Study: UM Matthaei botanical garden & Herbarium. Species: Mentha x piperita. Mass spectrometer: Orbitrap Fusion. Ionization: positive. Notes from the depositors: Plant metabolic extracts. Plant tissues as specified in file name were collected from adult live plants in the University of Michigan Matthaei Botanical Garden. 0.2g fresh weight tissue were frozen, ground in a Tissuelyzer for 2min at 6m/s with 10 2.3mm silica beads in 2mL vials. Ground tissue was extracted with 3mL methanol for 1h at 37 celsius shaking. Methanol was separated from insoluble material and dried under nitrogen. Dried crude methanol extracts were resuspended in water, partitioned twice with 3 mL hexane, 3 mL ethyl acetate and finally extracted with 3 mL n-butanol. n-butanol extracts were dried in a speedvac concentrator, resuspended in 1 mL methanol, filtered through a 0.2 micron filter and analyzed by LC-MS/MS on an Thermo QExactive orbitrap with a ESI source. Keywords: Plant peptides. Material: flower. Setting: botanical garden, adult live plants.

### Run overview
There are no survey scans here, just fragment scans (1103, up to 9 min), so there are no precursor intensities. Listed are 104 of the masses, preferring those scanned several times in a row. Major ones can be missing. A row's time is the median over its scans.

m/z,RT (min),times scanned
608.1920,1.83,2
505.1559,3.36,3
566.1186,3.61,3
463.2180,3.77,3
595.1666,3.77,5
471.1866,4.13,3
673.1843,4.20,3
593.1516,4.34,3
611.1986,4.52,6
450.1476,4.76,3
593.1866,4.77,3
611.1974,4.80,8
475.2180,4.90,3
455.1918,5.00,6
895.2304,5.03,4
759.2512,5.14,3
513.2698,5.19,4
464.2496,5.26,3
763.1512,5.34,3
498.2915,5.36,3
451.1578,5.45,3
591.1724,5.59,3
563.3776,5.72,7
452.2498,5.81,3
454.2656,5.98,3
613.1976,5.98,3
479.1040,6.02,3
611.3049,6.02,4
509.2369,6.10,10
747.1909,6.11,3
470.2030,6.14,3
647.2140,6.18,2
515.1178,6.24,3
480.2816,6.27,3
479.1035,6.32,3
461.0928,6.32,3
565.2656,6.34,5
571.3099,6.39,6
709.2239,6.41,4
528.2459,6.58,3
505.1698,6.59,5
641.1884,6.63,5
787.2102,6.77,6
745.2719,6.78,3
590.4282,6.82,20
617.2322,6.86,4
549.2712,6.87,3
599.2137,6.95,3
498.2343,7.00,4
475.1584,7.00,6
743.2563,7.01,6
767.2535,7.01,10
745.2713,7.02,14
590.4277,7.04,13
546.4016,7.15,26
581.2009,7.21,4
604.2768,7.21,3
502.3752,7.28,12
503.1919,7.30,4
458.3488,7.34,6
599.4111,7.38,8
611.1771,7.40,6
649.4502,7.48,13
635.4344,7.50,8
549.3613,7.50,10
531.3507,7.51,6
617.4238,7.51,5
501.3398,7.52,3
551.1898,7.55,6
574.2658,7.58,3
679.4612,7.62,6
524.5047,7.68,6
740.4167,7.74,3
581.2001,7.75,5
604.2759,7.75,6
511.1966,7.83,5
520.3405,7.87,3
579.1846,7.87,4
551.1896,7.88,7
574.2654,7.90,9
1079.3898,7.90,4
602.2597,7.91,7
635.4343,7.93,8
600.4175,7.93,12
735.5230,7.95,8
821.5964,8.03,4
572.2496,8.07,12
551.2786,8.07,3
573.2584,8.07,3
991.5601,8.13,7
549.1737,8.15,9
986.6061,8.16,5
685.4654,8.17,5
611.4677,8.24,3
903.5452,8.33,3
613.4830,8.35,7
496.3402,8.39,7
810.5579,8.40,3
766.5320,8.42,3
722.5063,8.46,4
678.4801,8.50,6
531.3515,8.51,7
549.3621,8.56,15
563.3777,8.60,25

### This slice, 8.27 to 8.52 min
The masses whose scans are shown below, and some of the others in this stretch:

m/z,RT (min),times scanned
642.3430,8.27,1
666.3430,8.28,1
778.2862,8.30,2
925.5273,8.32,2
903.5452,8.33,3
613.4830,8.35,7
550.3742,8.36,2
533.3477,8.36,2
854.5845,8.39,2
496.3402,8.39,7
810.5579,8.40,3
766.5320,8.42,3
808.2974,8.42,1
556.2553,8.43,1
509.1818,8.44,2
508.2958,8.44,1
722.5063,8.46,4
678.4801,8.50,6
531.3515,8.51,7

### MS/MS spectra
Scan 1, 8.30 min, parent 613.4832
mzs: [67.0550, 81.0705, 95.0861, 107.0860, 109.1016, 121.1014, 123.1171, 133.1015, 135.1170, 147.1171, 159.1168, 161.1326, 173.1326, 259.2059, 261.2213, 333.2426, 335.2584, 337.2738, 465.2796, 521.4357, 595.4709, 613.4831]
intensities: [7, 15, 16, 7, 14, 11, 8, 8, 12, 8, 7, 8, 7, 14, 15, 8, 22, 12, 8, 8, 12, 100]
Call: Composition C39H65O5+; not identified further.
Peaks: 613.4831 precursor; 595.4709 C39H63O4+ loss of H2O; 521.4357 C36H57O2+ loss of C3H8O3; 337.2738 C21H37O3+; 335.2584 C21H35O3+; 333.2426 C21H33O3+; 261.2213 C18H29O+; 259.2059 C18H27O+; 173.1326 C13H17+; 161.1326 C12H17+; 159.1168 C12H15+; 147.1171 C11H15+; 135.1170 C10H15+; 133.1015 C10H13+; 123.1171 C9H15+; 121.1014 C9H13+; 109.1016 C8H13+; 107.0860 C8H11+; 95.0861 C7H11+; 81.0705 C6H9+; 67.0550 C5H7+

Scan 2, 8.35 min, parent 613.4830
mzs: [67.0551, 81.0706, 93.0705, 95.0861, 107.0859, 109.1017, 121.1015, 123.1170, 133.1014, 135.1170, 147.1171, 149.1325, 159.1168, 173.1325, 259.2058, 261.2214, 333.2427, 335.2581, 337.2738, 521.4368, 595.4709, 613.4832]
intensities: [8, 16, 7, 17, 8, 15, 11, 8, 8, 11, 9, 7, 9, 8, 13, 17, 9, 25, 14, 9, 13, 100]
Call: Composition C39H65O5+; not identified further.
Peaks: 613.4832 precursor; 595.4709 C39H63O4+ loss of H2O; 521.4368 C36H57O2+ loss of C3H8O3; 337.2738 C21H37O3+; 335.2581 C21H35O3+; 333.2427 C21H33O3+; 261.2214 C18H29O+; 259.2058 C18H27O+; 173.1325 C13H17+; 159.1168 C12H15+; 149.1325 C11H17+; 147.1171 C11H15+; 135.1170 C10H15+; 133.1014 C10H13+; 123.1170 C9H15+; 121.1015 C9H13+; 109.1017 C8H13+; 107.0859 C8H11+; 95.0861 C7H11+; 93.0705 C7H9+; 81.0706 C6H9+; 67.0551 C5H7+

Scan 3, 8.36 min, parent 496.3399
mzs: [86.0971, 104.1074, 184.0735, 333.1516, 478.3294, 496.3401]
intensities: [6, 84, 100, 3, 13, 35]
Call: LPC 16:0, C24H50NO7P, [M+H]+; lysophosphatidylcholine by its class-specific fragments. The spectrum gives chain length, not branching or attachment site.
Peaks: 496.3401 precursor; 478.3294 C24H49NO6P+ loss of H2O; 184.0735 C5H15NO4P+; 104.1074 C5H14NO+; 86.0971 C5H12N+

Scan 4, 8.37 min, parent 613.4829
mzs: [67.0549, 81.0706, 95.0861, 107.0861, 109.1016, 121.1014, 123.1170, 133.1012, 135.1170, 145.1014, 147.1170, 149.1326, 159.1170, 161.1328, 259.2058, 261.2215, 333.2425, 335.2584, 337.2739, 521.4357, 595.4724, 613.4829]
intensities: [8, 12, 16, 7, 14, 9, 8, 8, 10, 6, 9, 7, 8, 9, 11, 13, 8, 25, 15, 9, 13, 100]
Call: Composition C39H65O5+; not identified further.
Peaks: 613.4829 precursor; 595.4724 C39H63O4+ loss of H2O; 521.4357 C36H57O2+ loss of C3H8O3; 337.2739 C21H37O3+; 335.2584 C21H35O3+; 333.2425 C21H33O3+; 261.2215 C18H29O+; 259.2058 C18H27O+; 161.1328 C12H17+; 159.1170 C12H15+; 149.1326 C11H17+; 147.1170 C11H15+; 145.1014 C11H13+; 135.1170 C10H15+; 133.1012 C10H13+; 123.1170 C9H15+; 121.1014 C9H13+; 109.1016 C8H13+; 107.0861 C8H11+; 95.0861 C7H11+; 81.0706 C6H9+; 67.0549 C5H7+

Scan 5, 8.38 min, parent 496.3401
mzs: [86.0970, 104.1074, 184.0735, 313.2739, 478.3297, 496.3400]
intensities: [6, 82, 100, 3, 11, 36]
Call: [M+H]+ of LPC 16:0, C24H50NO7P (rule-based lipid annotation).
Peaks: 496.3400 precursor; 478.3297 C24H49NO6P+ loss of H2O; 184.0735 C5H15NO4P+; 104.1074 C5H14NO+; 86.0970 C5H12N+

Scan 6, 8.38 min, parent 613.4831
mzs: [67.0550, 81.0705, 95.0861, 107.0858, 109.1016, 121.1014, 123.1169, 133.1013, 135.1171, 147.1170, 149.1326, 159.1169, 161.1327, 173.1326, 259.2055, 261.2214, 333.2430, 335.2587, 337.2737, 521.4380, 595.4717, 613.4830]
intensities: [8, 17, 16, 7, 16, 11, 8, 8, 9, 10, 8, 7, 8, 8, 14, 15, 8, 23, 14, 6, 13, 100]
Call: Composition C39H65O5+; not identified further. Likely class: Glycerolipids.
Peaks: 613.4830 precursor; 595.4717 C39H63O4+ loss of H2O; 521.4380 C36H57O2+ loss of C3H8O3; 337.2737 C21H37O3+; 335.2587 C21H35O3+; 333.2430 C21H33O3+; 261.2214 C18H29O+; 259.2055 C18H27O+; 173.1326 C13H17+; 161.1327 C12H17+; 159.1169 C12H15+; 149.1326 C11H17+; 147.1170 C11H15+; 135.1171 C10H15+; 133.1013 C10H13+; 123.1169 C9H15+; 121.1014 C9H13+; 109.1016 C8H13+; 107.0858 C8H11+; 95.0861 C7H11+; 81.0705 C6H9+; 67.0550 C5H7+

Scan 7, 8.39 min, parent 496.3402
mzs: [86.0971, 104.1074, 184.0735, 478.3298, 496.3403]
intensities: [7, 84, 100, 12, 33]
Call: LPC 16:0, C24H50NO7P, [M+H]+; lysophosphatidylcholine by its class-specific fragments.
Peaks: 496.3403 precursor; 478.3298 C24H49NO6P+ loss of H2O; 184.0735 C5H15NO4P+; 104.1074 C5H14NO+; 86.0971 C5H12N+

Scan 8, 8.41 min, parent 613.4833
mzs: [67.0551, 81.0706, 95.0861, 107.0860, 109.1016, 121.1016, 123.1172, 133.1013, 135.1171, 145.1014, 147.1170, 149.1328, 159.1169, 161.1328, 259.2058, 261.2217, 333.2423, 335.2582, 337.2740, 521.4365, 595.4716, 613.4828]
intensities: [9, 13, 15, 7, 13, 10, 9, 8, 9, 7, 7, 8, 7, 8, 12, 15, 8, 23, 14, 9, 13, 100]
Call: Likely formula C39H64O5 ([M+H]+, ion C39H65O5+).
Peaks: 613.4828 precursor; 595.4716 C39H63O4+ loss of H2O; 521.4365 C36H57O2+ loss of C3H8O3; 337.2740 C21H37O3+; 335.2582 C21H35O3+; 333.2423 C21H33O3+; 261.2217 C18H29O+; 259.2058 C18H27O+; 161.1328 C12H17+; 159.1169 C12H15+; 149.1328 C11H17+; 147.1170 C11H15+; 145.1014 C11H13+; 135.1171 C10H15+; 133.1013 C10H13+; 123.1172 C9H15+; 121.1016 C9H13+; 109.1016 C8H13+; 107.0860 C8H11+; 95.0861 C7H11+; 81.0706 C6H9+; 67.0551 C5H7+

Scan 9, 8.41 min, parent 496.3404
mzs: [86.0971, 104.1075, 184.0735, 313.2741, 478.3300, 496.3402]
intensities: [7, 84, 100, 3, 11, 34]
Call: lysophosphatidylcholine; LPC 16:0; C24H50NO7P; [M+H]+.
Peaks: 496.3402 precursor; 478.3300 C24H49NO6P+ loss of H2O; 184.0735 C5H15NO4P+; 104.1075 C5H14NO+; 86.0971 C5H12N+

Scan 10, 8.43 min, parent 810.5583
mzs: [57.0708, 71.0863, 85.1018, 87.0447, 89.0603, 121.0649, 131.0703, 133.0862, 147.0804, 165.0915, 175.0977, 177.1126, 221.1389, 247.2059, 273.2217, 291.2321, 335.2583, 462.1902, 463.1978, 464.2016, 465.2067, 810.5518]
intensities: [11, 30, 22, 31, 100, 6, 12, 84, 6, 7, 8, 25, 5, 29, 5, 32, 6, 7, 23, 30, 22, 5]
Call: Composition C41H80NO14+; not identified further.
Peaks: 810.5518 precursor; 335.2583 C21H35O3+; 291.2321 C19H31O2+; 273.2217 C19H29O+; 247.2059 C17H27O+; 221.1389 C10H21O5+; 177.1126 C8H17O4+; 175.0977 C8H15O4+; 165.0915 C10H13O2+; 147.0804 C10H11O+; 133.0862 C6H13O3+; 131.0703 C6H11O3+; 121.0649 C8H9O+; 89.0603 C4H9O2+; 87.0447 C4H7O2+; 85.1018 C6H13+; 71.0863 C5H11+; 57.0708 C4H9+

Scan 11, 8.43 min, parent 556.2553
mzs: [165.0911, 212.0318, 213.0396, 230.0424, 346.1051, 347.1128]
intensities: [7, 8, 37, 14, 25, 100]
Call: Ranked ion formulas (unconfirmed): C30H38NO9+ 0.37; C25H43NNaO9S+ 0.10. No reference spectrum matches.

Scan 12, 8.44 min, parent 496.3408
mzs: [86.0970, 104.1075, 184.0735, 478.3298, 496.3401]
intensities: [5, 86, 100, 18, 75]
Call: [M+H]+ of LPC 16:0, C24H50NO7P (rule-based lipid annotation). Branching and the place of the chain on the backbone are not determined.
Peaks: 496.3401 precursor; 478.3298 C24H49NO6P+ loss of H2O; 184.0735 C5H15NO4P+; 104.1075 C5H14NO+; 86.0970 C5H12N+

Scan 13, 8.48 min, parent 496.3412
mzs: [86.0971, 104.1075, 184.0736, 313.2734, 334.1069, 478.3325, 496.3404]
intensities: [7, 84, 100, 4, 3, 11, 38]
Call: lysophosphatidylcholine; LPC 16:0; C24H50NO7P; [M+H]+. The spectrum gives chain length, not branching or attachment site.
Peaks: 496.3404 precursor; 478.3325 C24H49NO6P+ loss of H2O; 184.0736 C5H15NO4P+; 104.1075 C5H14NO+; 86.0971 C5H12N+

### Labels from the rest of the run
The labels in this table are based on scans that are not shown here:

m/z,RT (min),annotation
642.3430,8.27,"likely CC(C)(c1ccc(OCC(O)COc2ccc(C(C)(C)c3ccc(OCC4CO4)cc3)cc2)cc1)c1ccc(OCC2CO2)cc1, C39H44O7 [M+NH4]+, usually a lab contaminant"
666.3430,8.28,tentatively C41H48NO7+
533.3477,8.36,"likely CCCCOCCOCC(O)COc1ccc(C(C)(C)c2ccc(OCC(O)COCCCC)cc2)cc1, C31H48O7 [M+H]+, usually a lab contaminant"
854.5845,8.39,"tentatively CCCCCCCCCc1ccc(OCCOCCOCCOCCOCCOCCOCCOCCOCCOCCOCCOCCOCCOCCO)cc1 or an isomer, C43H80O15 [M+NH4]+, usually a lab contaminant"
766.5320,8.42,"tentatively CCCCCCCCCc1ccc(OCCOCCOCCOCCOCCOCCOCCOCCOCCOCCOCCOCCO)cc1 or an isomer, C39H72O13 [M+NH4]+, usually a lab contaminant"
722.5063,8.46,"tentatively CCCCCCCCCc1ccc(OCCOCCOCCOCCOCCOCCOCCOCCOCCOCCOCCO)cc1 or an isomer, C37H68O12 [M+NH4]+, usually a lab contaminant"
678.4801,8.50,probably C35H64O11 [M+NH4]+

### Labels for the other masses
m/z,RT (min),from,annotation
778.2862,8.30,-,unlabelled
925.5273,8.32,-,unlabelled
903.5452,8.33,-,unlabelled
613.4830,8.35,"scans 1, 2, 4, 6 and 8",probably C39H64O5 [M+H]+
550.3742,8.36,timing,"probably [M+NH4]+ of the molecule that gives 533.3477 (C31H48O7), usually a lab contaminant"
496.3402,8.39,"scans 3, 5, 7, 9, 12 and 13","LPC 16:0, C24H50NO7P [M+H]+"
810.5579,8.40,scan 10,C41H80NO14+
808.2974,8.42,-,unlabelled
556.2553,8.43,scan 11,unlabelled
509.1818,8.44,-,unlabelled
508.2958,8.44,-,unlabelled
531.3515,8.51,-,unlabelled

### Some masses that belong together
- At 8.36 min, 2 masses probably come from one molecule, likely CCCCOCCOCC(O)COc1ccc(C(C)(C)c2ccc(OCC(O)COCCCC)cc2)cc1 (C31H48O7), usually a lab contaminant: 533.3477 [M+H]+ and 550.3742 [M+NH4]+.